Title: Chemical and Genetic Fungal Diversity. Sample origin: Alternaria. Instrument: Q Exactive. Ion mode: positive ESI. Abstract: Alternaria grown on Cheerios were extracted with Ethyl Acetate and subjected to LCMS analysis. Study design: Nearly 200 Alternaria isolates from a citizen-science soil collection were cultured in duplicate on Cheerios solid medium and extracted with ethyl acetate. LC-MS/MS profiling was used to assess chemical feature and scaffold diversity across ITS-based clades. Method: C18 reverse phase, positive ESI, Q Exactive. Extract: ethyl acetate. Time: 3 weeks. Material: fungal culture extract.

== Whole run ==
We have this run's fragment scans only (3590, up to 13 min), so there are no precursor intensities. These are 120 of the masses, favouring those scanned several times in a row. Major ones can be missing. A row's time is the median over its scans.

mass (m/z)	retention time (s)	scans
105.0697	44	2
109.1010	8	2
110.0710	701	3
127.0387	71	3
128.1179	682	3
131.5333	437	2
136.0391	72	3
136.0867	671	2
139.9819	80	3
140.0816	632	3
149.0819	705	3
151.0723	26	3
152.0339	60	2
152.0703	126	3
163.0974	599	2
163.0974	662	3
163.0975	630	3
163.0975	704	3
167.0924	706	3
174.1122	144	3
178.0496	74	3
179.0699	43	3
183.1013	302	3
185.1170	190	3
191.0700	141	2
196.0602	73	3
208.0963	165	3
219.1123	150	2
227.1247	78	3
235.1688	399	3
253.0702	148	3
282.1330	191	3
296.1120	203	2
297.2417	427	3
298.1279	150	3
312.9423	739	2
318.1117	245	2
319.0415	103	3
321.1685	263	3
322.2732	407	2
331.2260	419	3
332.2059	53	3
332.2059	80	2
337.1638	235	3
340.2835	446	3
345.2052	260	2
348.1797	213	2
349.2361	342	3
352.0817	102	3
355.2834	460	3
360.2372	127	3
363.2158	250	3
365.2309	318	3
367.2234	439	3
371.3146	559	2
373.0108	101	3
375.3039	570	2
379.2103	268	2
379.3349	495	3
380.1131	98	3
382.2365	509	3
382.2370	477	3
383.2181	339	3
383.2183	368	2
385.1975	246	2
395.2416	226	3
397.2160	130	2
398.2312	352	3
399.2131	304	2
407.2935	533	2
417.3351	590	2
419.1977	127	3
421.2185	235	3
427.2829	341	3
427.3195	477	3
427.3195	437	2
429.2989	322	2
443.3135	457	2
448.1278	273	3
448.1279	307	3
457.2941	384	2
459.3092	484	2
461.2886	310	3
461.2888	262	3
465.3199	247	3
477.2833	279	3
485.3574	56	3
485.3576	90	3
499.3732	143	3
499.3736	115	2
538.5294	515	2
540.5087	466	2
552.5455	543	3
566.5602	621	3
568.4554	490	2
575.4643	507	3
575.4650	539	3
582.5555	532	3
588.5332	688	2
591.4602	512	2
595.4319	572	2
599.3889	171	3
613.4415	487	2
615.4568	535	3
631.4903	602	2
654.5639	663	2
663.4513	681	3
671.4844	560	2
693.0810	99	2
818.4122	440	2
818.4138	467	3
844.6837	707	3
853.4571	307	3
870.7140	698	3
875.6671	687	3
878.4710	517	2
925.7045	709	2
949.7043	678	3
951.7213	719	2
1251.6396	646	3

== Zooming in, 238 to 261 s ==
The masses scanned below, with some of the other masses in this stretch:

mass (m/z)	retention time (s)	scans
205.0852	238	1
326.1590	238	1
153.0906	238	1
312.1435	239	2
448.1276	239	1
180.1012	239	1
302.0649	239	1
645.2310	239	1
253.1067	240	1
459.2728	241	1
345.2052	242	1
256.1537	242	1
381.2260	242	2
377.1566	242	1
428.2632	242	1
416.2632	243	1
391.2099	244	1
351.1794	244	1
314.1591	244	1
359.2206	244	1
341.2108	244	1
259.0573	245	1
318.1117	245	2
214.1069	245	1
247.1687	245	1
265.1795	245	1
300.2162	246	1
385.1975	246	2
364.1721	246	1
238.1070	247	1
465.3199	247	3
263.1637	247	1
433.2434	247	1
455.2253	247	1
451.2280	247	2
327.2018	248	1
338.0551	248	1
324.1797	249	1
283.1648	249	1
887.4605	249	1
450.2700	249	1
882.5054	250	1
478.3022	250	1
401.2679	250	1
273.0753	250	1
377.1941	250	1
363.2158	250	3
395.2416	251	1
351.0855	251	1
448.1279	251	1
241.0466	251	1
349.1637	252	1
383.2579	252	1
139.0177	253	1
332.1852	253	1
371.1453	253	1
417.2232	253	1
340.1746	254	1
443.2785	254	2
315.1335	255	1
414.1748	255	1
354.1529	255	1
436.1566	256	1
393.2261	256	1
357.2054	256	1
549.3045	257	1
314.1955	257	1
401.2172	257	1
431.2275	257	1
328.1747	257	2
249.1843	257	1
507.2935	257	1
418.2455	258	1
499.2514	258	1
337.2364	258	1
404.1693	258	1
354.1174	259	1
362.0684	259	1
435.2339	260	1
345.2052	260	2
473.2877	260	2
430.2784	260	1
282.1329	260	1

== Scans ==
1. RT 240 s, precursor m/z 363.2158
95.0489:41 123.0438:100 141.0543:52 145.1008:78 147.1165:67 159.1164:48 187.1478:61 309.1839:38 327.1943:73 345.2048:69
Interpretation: Composition C21H31O5+; not identified further. Estimated probability 1.00.
Peak assignments:
345.2048 C21H29O4+ (H2O lost)
327.1943 C21H27O3+ (2 H2O lost)
309.1839 C21H25O2+ (3 H2O lost)
187.1478 C14H19+ (C7H12O5 lost)
159.1164 C12H15+
147.1165 C11H15+
145.1008 C11H13+
141.0543 C7H9O3+
123.0438 C7H7O2+
95.0489 C6H7O+

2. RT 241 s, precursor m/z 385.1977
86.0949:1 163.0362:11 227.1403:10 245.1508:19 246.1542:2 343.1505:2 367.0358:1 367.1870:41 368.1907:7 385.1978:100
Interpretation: Likely formula C21H30O5 ([M+Na]+, ion C21H30NaO5+). Estimated probability 0.94.
Chance of each structure for C21H30O5 [M+Na]+:
CC1CC(=O)C2=C(O1)OC1(C)CCC3(O)C(C)(C)CCC(=O)C3(C)C1C2, p=5%
CC(C=O)=CCCC(C)C1=CCC(C)(O)C1CC1=C(O)CCC(O)C1=O, p=4%
Talarolutin A, CC1CC(=O)C2=C(O1)OC1(C)CCC3C(C)(C)C(O)CC(=O)C3(C)C1C2, p=4%
other, p=87%
Peak assignments:
385.1978 precursor
367.1870 C21H28NaO4+ (H2O lost)
343.1505 C18H24NaO5+ (C3H6 lost)
245.1508 C14H22NaO2+ (C7H8O3 lost)
227.1403 C14H20NaO+ (C7H10O4 lost)
163.0362 C7H8NaO3+

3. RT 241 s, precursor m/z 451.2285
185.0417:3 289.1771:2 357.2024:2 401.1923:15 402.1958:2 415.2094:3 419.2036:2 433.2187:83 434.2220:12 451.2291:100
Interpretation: Likely formula C22H36O8 ([M+Na]+, ion C22H36NaO8+). Estimated probability 0.98.
Peak assignments:
451.2291 precursor
433.2187 C22H34NaO7+ (H2O lost)

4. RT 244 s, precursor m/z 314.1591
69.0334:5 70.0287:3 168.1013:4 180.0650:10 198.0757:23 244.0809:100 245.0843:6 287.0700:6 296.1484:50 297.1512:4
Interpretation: Likely formula C15H23NO6 ([M+H]+, ion C15H24NO6+). Estimated probability 0.85.
Peak assignments:
296.1484 C15H22NO5+ (H2O lost)
244.0809 C10H14NO6+ (C5H10 lost)
198.0757 C9H12NO4+ (C6H12O2 lost)
180.0650 C9H10NO3+ (C6H14O3 lost)
168.1013 C9H14NO2+ (C6H10O4 lost)
69.0334 C4H5O+

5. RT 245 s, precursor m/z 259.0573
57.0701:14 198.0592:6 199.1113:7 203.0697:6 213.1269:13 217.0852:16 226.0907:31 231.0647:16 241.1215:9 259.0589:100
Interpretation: By mass alone: 57.0701 C4H9+. No formula scored well. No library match.

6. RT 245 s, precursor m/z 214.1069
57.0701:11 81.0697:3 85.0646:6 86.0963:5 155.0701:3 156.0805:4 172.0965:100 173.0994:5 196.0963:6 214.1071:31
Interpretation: Composition C10H16NO4+; not identified further. Estimated probability 1.00.
Peak assignments:
214.1071 precursor
196.0963 C10H14NO3+ (H2O lost)
172.0965 C8H14NO3+ (C2H2O lost)
86.0963 C5H12N+ (C5H4O4 lost)
85.0646 C5H9O+ (C5H7NO3 lost)
57.0701 C4H9+ (C6H7NO4 lost)

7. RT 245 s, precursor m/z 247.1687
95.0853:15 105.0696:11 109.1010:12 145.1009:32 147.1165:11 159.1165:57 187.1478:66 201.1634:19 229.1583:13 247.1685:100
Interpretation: Composition C16H23O2+; not identified further. Estimated probability 1.00.
Peak assignments:
247.1685 precursor
229.1583 C16H21O+ (H2O lost)
201.1634 C15H21+ (CH2O2 lost)
187.1478 C14H19+ (C2H4O2 lost)
159.1165 C12H15+ (C4H8O2 lost)
147.1165 C11H15+ (C5H8O2 lost)
145.1009 C11H13+ (C5H10O2 lost)
109.1010 C8H13+ (C8H10O2 lost)
105.0696 C8H9+ (C8H14O2 lost)
95.0853 C7H11+ (C9H12O2 lost)

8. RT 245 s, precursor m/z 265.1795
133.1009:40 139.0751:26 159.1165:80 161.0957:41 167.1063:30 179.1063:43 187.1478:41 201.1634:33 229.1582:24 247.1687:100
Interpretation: Level 3: related to the [M+H]+ ion of 9a-hydroxy-3,4a,5-trimethyl-5,6,7,8,8a,9-hexahydro-4H-benzo[f][1]benzofuran-2-one, CC1=C2CC3(C)C(C)CCCC3CC2(O)OC1=O, with +CH2 (+14.0157 Da). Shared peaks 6, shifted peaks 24. Likely C16H24O3, observed as [M+H]+. The link is tentative.
Peak assignments:
247.1687 C16H23O2+ (H2O lost)
229.1582 C16H21O+ (2 H2O lost)
201.1634 C15H21+ (CH2O2 + H2O lost)
187.1478 C14H19+ (C2H6O3 lost)
179.1063 C11H15O2+ (C5H10O lost)
161.0957 C11H13O+ (C5H12O2 lost)
159.1165 C12H15+ (C4H10O3 lost)
133.1009 C10H13+ (C6H12O3 lost)

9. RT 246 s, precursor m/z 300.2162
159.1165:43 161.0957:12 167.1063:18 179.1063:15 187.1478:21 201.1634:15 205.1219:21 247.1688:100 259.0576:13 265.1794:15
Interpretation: Likely formula C16H26O4 ([M+NH4]+, ion C16H30NO4+). Estimated probability 0.99.
Chance of each structure for C16H26O4 [M+NH4]+:
CC12CCC3C(C)(C)C(O)CC(O)C3(C)C1CC(=O)O2, p=11%
CC12CC(O)C3C(C)(C)C(O)CCC3(C)C1CC(=O)O2, p=6%
other, p=83%
Peak assignments:
265.1794 C16H25O3+ (H2O + NH3 lost)
247.1688 C16H23O2+ (2 H2O + NH3 lost)
205.1219 C13H17O2+
201.1634 C15H21+
187.1478 C14H19+
167.1063 C10H15O2+ (C6H15NO2 lost)
161.0957 C11H13O+
159.1165 C12H15+

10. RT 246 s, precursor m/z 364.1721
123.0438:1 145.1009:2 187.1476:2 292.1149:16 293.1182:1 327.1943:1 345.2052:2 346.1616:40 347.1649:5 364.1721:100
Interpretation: Tentative composition C17H27NNaO6+. Estimated probability 0.70.
Peak assignments:
364.1721 precursor
346.1616 C17H25NNaO5+ (H2O lost)
292.1149 C13H19NNaO5+ (C4H8O lost)
187.1476 C14H19+ (C3H8NNaO6 lost)

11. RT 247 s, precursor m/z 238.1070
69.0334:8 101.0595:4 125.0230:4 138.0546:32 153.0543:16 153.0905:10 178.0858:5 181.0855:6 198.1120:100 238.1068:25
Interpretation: Composition C12H16NO4+; not identified further. Estimated probability 0.98.
Peak assignments:
238.1068 precursor
181.0855 C10H13O3+ (C2H3NO lost)
178.0858 C10H12NO2+ (C2H4O2 lost)
153.0905 C9H13O2+ (C3H3NO2 lost)
153.0543 C8H9O3+ (C4H7NO lost)
138.0546 C7H8NO2+ (C5H8O2 lost)
101.0595 C5H9O2+ (C7H7NO2 lost)
69.0334 C4H5O+ (C8H11NO3 lost)

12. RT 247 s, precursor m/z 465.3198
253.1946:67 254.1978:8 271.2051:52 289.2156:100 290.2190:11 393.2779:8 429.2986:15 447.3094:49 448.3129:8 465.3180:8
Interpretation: Composition C27H45O6+; not identified further. Estimated probability 1.00. Class: Steroids and steroid derivatives.
Peak assignments:
465.3180 precursor
447.3094 C27H43O5+ (H2O lost)
429.2986 C27H41O4+ (2 H2O lost)
393.2779 C27H37O2+
289.2156 C19H29O2+ (C8H16O4 lost)
271.2051 C19H27O+ (C8H18O5 lost)
253.1946 C19H25+

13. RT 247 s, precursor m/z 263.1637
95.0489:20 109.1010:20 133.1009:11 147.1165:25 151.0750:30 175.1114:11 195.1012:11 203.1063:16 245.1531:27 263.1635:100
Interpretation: Composition C16H23O3+; not identified further. Estimated probability 1.00.
Peak assignments:
263.1635 precursor
245.1531 C16H21O2+ (H2O lost)
203.1063 C13H15O2+ (C3H8O lost)
195.1012 C11H15O3+ (C5H8 lost)
175.1114 C12H15O+ (C4H8O2 lost)
151.0750 C9H11O2+ (C7H12O lost)
147.1165 C11H15+ (C5H8O3 lost)
133.1009 C10H13+ (C6H10O3 lost)
109.1010 C8H13+ (C8H10O3 lost)
95.0489 C6H7O+ (C10H16O2 lost)

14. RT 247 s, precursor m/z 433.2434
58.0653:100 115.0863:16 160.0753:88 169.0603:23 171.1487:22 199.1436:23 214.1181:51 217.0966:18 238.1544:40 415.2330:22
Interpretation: [M+H]+ of C22H32N4O5; a weak lead is CC(C)CC1NC(=O)C(C)N(C)C(=O)CNC(=O)C(C(O)c2ccccc2)N(C)C1=O or something close to it. Estimated probability 0.66. Class: Carboxylic acids and derivatives.
Peak assignments:
415.2330 C22H31N4O4+ (H2O lost)
238.1544 C12H20N3O2+ (C10H13NO3 lost)
217.0966 C12H13N2O2+
214.1181 C9H16N3O3+
199.1436 C10H19N2O2+
171.1487 C9H19N2O+
169.0603 C7H9N2O3+
160.0753 C10H10NO+
115.0863 C5H11N2O+
58.0653 C3H8N+

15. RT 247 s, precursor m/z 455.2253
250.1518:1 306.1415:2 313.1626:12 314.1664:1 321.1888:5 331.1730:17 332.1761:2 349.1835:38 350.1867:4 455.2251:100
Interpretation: Appears at about the same time as scan 14, and together they fit one molecule, C22H32N4O5, as [M+H]+ there and [M+Na]+ here. [M+Na]+ of C22H32N4O5; a weak lead is CC(C)CC1NC(=O)C(C)N(C)C(=O)CNC(=O)C(C(O)c2ccccc2)N(C)C1=O or something close to it. Estimated probability 0.52.
Peak assignments:
455.2251 precursor
349.1835 C15H26N4NaO4+ (C7H6O lost)
331.1730 C15H24N4NaO3+ (C7H8O2 lost)
321.1888 C14H26N4NaO3+ (C8H6O2 lost)
313.1626 C15H22N4NaO2+ (C7H10O3 lost)
306.1415 C13H21N3NaO4+ (C9H11NO lost)

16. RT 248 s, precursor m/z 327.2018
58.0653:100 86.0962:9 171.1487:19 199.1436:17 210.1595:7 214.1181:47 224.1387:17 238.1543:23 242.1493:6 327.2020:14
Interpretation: Likely formula C15H26N4O4 ([M+H]+, ion C15H27N4O4+). Estimated probability 0.99. Class: Carboxylic acids and derivatives.
Peak assignments:
327.2020 precursor
242.1493 C11H20N3O3+ (C4H7NO lost)
238.1543 C12H20N3O2+ (C3H7NO2 lost)
224.1387 C11H18N3O2+ (C4H9NO2 lost)
214.1181 C9H16N3O3+ (C6H11NO lost)
210.1595 C11H20N3O+ (C4H7NO3 lost)
199.1436 C10H19N2O2+ (C5H8N2O2 lost)
171.1487 C9H19N2O+ (C6H8N2O3 lost)
86.0962 C5H12N+
58.0653 C3H8N+

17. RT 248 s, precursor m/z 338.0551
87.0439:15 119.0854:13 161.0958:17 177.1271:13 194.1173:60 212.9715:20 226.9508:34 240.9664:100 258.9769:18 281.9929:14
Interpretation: Reads as inorganic or metal-containing ion. This scan alone may not settle the call. Estimated probability 0.78.

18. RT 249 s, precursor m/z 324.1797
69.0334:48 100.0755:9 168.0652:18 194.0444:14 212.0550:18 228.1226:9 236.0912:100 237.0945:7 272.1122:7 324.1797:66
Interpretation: Tentative composition C17H26NO5+. Estimated probability 0.79.
Chance of each structure:
4-[6-(2-methylprop-2-enoyloxy)hexoxy]benzoic acid, C=C(C)C(=O)OCCCCCCOc1ccc(C(=O)O)cc1 as [M+NH4]+, p=5%
CCOC(C)(C)C(=O)Nc1ccc(OC(C)C)c(C(=O)OC)c1 as [M+H]+, p=4%
COC(=O)c1cc(NC(=O)C(C)(C)OC)ccc1OCC(C)C as [M+H]+, p=4%
other, p=87%
Peak assignments:
324.1797 precursor
236.0912 C12H14NO4+ (C5H12O lost)
228.1226 C11H18NO4+ (C6H8O lost)
212.0550 C9H10NO5+ (C8H16 lost)
194.0444 C9H8NO4+ (C8H18O lost)
168.0652 C8H10NO3+ (C9H16O2 lost)
100.0755 C5H10NO+
69.0334 C4H5O+

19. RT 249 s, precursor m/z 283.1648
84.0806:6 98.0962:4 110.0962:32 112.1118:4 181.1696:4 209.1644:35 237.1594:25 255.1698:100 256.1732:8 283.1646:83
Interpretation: Likely formula C14H22N2O4 ([M+H]+, ion C14H23N2O4+). Estimated probability 0.85. Class: Carboxylic acids and derivatives.
Peak assignments:
283.1646 precursor
255.1698 C13H23N2O3+ (CO lost)
237.1594 C13H21N2O2+ (CH2O2 lost)
209.1644 C12H21N2O+ (C2H2O3 lost)
110.0962 C7H12N+ (C7H11NO4 lost)
98.0962 C6H12N+ (C8H11NO4 lost)
84.0806 C5H10N+ (C9H13NO4 lost)

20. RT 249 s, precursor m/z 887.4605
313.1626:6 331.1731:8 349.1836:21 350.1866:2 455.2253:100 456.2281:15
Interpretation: Elutes with scan 14, and the two masses fit one molecule, C22H32N4O5, as [M+H]+ there and [2M+Na]+ here. [2M+Na]+ of C22H32N4O5; a weak lead is CC(C)CC1NC(=O)C(C)N(C)C(=O)CNC(=O)C(C(O)c2ccccc2)N(C)C1=O or something close to it. This ion alone may not settle the call. Estimated probability 0.51.

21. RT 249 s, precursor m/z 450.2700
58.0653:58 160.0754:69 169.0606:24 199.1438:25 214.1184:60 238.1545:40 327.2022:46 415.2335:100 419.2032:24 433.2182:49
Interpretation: Elutes with scan 14, and the two masses fit one molecule, C22H32N4O5, as [M+H]+ there and [M+NH4]+ here. [M+NH4]+ of C22H32N4O5; a weak lead is CC(C)CC1NC(=O)C(C)N(C)C(=O)CNC(=O)C(C(O)c2ccccc2)N(C)C1=O or something close to it. Estimated probability 0.51. Class: Carboxylic acids and derivatives.
Chance of each structure for C22H32N4O5 [M+NH4]+:
CC(C)CC1NC(=O)C(C)N(C)C(=O)CNC(=O)C(C(O)c2ccccc2)N(C)C1=O, p=35%
other, p=65%
Peak assignments:
415.2335 C22H31N4O4+ (H2O + NH3 lost)
327.2022 C15H27N4O4+ (C7H9NO lost)
238.1545 C12H20N3O2+
214.1184 C9H16N3O3+
199.1438 C10H19N2O2+
169.0606 C7H9N2O3+
160.0754 C10H10NO+
58.0653 C3H8N+

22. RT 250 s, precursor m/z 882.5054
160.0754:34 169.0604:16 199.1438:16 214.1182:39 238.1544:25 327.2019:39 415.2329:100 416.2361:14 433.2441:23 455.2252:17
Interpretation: Comes out with scan 14, and the two masses fit one molecule, C22H32N4O5, as [M+H]+ there and [2M+NH4]+ here. [2M+NH4]+ of C22H32N4O5; a weak lead is CC(C)CC1NC(=O)C(C)N(C)C(=O)CNC(=O)C(C(O)c2ccccc2)N(C)C1=O or something close to it. This ion alone may not settle the call. Estimated probability 0.51.
Peak assignments:
327.2019 C15H27N4O4+
238.1544 C12H20N3O2+
214.1182 C9H16N3O3+
199.1438 C10H19N2O2+
169.0604 C7H9N2O3+
160.0754 C10H10NO+

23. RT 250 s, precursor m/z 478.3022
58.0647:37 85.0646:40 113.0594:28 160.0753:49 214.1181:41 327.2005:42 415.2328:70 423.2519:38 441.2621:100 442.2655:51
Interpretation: By mass alone: 113.0594 C6H9O2+, 85.0646 C5H9O+, 58.0647 C3H8N+. No formula scored well. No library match.

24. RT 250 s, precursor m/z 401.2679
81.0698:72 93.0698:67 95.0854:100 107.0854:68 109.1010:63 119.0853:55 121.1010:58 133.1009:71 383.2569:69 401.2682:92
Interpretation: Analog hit: terpestacin | CC1=CCC2(C)C(=O)C(=O)C(=C(C)CO)C2CCC(C)C(O)CCC(C)=CCC1 | [M+H]+ | delta -2.0157 | -H2. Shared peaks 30, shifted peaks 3. Ion C25H37O4+, neutral C25H36O4. Reads as two fewer hydrogens (one more ring or double bond). The link is tentative.
Peak assignments:
401.2682 precursor
383.2569 C25H35O3+ (H2O lost)
133.1009 C10H13+
119.0853 C9H11+
109.1010 C8H13+
107.0854 C8H11+
95.0854 C7H11+
93.0698 C7H9+
81.0698 C6H9+

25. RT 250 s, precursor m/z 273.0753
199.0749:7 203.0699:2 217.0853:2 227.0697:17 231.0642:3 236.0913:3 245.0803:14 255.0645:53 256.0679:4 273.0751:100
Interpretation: Composition C15H13O5+; not identified further. Estimated probability 1.00.
Peak assignments:
273.0751 precursor
255.0645 C15H11O4+ (H2O lost)
245.0803 C14H13O4+ (CO lost)
231.0642 C13H11O4+ (C2H2O lost)
227.0697 C14H11O3+ (CH2O2 lost)
199.0749 C13H11O2+ (C2H2O3 lost)

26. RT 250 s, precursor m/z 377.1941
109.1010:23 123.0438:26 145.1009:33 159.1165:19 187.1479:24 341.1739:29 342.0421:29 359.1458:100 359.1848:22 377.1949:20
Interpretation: Likely formula C21H28O6 ([M+H]+, ion C21H29O6+). Estimated probability 0.78.
Peak assignments:
377.1949 precursor
359.1848 C21H27O5+ (H2O lost)
341.1739 C21H25O4+ (2 H2O lost)
187.1479 C14H19+ (C7H10O6 lost)
159.1165 C12H15+
145.1009 C11H13+
123.0438 C7H7O2+
109.1010 C8H13+

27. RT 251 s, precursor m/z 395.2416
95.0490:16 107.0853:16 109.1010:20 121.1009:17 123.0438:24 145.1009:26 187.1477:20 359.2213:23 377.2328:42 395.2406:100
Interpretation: Composition C22H35O6+; not identified further. Estimated probability 1.00. Class: Prenol lipids.
Peak assignments:
395.2406 precursor
377.2328 C22H33O5+ (H2O lost)
359.2213 C22H31O4+ (2 H2O lost)
187.1477 C14H19+
145.1009 C11H13+
123.0438 C7H7O2+
109.1010 C8H13+
107.0853 C8H11+
95.0490 C6H7O+

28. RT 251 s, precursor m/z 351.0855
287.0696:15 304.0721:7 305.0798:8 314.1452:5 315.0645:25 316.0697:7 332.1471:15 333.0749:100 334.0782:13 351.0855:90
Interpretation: Likely formula C20H14O6 ([M+H]+, ion C20H15O6+). Estimated probability 0.89.
Chance of each structure for C20H14O6 [M+H]+:
Stemphyltoxin II, O=C1CCC2(O)c3c(ccc(O)c31)-c1ccc(O)c3c1C2C1OC1C3=O, p=10%
O=C1C=Cc2c3c4c(c(O)ccc4c4ccc(O)c1c24)C(O)C(O)C3O, p=9%
Alteichin, O=C1CC(O)C2c3c(ccc(O)c31)-c1ccc(O)c3c1C2(O)C=CC3=O, p=4%
other, p=77%
Peak assignments:
351.0855 precursor
333.0749 C20H13O5+ (H2O lost)
315.0645 C20H11O4+ (2 H2O lost)
305.0798 C19H13O4+ (CH2O2 lost)
287.0696 C19H11O3+ (CH2O2 + H2O lost)

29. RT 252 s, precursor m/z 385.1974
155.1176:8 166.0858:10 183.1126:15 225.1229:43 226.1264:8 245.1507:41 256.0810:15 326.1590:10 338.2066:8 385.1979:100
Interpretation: By mass alone: 155.1176 C8H15N2O+. Formula candidates: C19H25N6O3+ 0.15. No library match.

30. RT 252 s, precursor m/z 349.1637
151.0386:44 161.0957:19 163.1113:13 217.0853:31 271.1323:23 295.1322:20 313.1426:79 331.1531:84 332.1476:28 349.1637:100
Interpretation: Likely formula C19H24O6 ([M+H]+, ion C19H25O6+). Estimated probability 0.79.
Peak assignments:
349.1637 precursor
331.1531 C19H23O5+ (H2O lost)
313.1426 C19H21O4+ (2 H2O lost)
295.1322 C19H19O3+ (3 H2O lost)
271.1323 C17H19O3+ (C2H6O3 lost)
217.0853 C13H13O3+ (C6H12O3 lost)
163.1113 C11H15O+ (C8H10O5 lost)
161.0957 C11H13O+ (C8H12O5 lost)
151.0386 C8H7O3+ (C11H18O3 lost)

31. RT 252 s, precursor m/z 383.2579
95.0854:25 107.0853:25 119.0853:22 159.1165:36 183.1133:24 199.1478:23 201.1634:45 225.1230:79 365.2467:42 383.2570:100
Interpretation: Appears at about the same time as scan 24, and the two masses fit one molecule, C25H36O4, as [M+H]+ there and [M+H-H2O]+ here. From this scan alone: Mass differences fit H2O to 365.2467. By mass alone: 159.1165 C12H15+, 119.0853 C9H11+, 107.0853 C8H11+, 95.0854 C7H11+. No formula scored well. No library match.

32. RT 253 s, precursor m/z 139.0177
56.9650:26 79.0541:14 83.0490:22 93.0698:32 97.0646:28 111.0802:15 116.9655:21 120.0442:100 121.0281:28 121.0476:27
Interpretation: Probably not a sample metabolite as such: calcium adduct ion, CaC4H7N2O+. This scan alone may not settle the call. Estimated probability 0.77.

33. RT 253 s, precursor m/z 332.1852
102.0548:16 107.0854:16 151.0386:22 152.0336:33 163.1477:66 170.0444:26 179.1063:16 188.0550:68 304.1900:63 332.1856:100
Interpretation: Composition C19H26NO4+; not identified further. Estimated probability 1.00.
Peak assignments:
332.1856 precursor
304.1900 C18H26NO3+ (CO lost)
179.1063 C11H15O2+ (C8H11NO2 lost)
170.0444 C7H8NO4+ (C12H18 lost)
163.1477 C12H19+ (C7H7NO4 lost)
152.0336 C7H6NO3+ (C12H20O lost)
151.0386 C8H7O3+ (C11H19NO lost)
107.0854 C8H11+
102.0548 C4H8NO2+

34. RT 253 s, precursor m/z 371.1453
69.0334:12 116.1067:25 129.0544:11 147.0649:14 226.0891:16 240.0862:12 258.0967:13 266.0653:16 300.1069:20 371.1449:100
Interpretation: Comes out with scan 30, and the two masses fit one molecule, C19H24O6, as [M+H]+ there and [M+Na]+ here. The ion is then C19H24NaO6+.

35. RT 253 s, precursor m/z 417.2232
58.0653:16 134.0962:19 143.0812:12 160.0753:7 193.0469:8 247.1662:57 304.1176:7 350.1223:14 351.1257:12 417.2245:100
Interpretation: Composition C22H34NaO6+; not identified further. This scan alone may not settle the call.

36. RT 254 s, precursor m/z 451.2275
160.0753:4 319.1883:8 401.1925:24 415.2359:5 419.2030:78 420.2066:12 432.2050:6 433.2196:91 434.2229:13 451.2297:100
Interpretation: Likely formula C22H36O8 ([M+Na]+, ion C22H36NaO8+). Estimated probability 0.93.
Peak assignments:
451.2297 precursor
433.2196 C22H34NaO7+ (H2O lost)
419.2030 C21H32NaO7+ (CH4O lost)
319.1883 C17H28NaO4+ (C5H8O4 lost)

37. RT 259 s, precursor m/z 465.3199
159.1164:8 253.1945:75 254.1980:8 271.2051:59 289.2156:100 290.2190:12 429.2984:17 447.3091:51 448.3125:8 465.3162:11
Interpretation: Composition C27H45O6+; not identified further. Estimated probability 1.00. Class: Steroids and steroid derivatives.
Peak assignments:
465.3162 precursor
447.3091 C27H43O5+ (H2O lost)
429.2984 C27H41O4+ (2 H2O lost)
289.2156 C19H29O2+ (C8H16O4 lost)
271.2051 C19H27O+ (C8H18O5 lost)
253.1945 C19H25+
159.1164 C12H15+

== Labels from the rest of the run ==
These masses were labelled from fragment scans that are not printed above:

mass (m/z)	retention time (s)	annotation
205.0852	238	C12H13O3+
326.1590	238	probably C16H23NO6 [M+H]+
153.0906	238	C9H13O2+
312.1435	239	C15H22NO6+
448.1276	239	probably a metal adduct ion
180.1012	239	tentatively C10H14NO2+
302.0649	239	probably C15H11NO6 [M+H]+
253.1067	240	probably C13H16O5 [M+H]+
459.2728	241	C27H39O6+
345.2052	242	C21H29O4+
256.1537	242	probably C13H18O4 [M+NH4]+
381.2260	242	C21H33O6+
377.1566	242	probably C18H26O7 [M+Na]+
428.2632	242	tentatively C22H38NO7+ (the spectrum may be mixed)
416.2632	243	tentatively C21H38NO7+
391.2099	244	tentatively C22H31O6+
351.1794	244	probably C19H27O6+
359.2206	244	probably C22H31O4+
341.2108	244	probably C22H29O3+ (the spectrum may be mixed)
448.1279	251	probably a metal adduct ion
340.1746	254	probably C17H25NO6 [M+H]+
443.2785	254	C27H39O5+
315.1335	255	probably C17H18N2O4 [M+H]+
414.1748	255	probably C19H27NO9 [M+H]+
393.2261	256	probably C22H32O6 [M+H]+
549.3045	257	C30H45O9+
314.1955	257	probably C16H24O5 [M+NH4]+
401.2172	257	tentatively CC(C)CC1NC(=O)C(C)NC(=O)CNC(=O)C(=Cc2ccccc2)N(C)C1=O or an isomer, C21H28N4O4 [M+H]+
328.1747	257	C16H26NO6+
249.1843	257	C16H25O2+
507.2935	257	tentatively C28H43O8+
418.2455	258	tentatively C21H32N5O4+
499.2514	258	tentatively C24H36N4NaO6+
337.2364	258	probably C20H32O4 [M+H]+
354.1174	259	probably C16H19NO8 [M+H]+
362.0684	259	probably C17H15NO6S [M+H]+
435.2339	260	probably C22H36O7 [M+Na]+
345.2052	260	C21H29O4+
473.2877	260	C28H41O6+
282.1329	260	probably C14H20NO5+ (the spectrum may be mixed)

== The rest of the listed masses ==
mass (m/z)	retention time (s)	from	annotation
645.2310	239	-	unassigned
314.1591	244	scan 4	probably C15H23NO6 [M+H]+
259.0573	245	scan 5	unassigned
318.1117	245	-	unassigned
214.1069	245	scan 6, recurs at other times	C10H16NO4+ (perhaps background, or a peak's tail)
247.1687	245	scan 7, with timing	probably [M+H-H2O]+ of the molecule that gives 265.1795 (C16H24O3)
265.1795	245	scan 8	probably C16H24O3 [M+H]+
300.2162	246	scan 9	probably C16H26O4 [M+NH4]+
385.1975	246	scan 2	probably C21H30O5 [M+Na]+
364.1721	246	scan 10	tentatively C17H27NNaO6+
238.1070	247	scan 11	C12H16NO4+
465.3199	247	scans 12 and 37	C27H45O6+
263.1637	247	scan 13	C16H23O3+
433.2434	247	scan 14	tentatively CC(C)CC1NC(=O)C(C)N(C)C(=O)CNC(=O)C(C(O)c2ccccc2)N(C)C1=O or an isomer, C22H32N4O5 [M+H]+
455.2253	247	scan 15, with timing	probably [M+Na]+ of the molecule that gives 433.2434 (C22H32N4O5)
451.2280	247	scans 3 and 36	probably C22H36O8 [M+Na]+
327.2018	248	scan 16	probably C15H26N4O4 [M+H]+
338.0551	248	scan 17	probably an inorganic or metal-containing ion
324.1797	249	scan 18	tentatively C17H26NO5+
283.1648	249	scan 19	probably C14H22N2O4 [M+H]+
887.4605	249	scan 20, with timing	probably [2M+Na]+ of the molecule that gives 433.2434 (C22H32N4O5)
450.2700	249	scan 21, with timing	probably [M+NH4]+ of the molecule that gives 433.2434 (C22H32N4O5)
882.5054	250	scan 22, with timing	probably [2M+NH4]+ of the molecule that gives 433.2434 (C22H32N4O5)
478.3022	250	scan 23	unassigned
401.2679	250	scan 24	probably C25H36O4 [M+H]+
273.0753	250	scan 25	C15H13O5+
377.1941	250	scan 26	probably C21H28O6 [M+H]+
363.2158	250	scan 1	C21H31O5+
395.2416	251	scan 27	C22H35O6+
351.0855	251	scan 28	probably C20H14O6 [M+H]+
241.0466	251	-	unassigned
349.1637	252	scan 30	probably C19H24O6 [M+H]+
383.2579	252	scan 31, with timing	probably [M+H-H2O]+ of the molecule that gives 401.2679 (C25H36O4)
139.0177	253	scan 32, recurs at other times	probably a calcium adduct ion (perhaps background, or a peak's tail)
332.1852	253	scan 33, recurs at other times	C19H26NO4+ (perhaps background, or a peak's tail)
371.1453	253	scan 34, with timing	probably [M+Na]+ of the molecule that gives 349.1637 (C19H24O6)
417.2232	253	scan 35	probably C22H34NaO6+
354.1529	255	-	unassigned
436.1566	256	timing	probably [M+Na]+ of the molecule that gives 414.1748 (C19H27NO9)
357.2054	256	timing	probably [M+H-2H2O]+ of the molecule that gives 393.2261 (C22H32O6)
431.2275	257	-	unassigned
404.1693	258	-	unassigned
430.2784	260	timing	probably [M+NH4]+ of the molecule that gives 435.2339 (C22H36O7)

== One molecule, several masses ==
- At 245 s, 2 masses probably come from one molecule, C16H24O3: 265.1795 [M+H]+ and 247.1687 [M+H-H2O]+.
- At 247 s, 5 masses probably come from one molecule, tentatively CC(C)CC1NC(=O)C(C)N(C)C(=O)CNC(=O)C(C(O)c2ccccc2)N(C)C1=O or an isomer (C22H32N4O5): 433.2434 [M+H]+, 455.2253 [M+Na]+, 450.2700 [M+NH4]+, 887.4605 [2M+Na]+ and 882.5054 [2M+NH4]+.
- At 250 s, 2 masses probably come from one molecule, C25H36O4: 401.2679 [M+H]+ and 383.2579 [M+H-H2O]+.
- At 252 s, 2 masses probably come from one molecule, C19H24O6: 349.1637 [M+H]+ and 371.1453 [M+Na]+.
- At 255 s, 2 masses probably come from one molecule, C19H27NO9: 414.1748 [M+H]+ and 436.1566 [M+Na]+.
- At 256 s, 2 masses probably come from one molecule, C22H32O6: 393.2261 [M+H]+ and 357.2054 [M+H-2H2O]+.
- At 260 s, 2 masses probably come from one molecule, C22H36O7: 435.2339 [M+Na]+ and 430.2784 [M+NH4]+.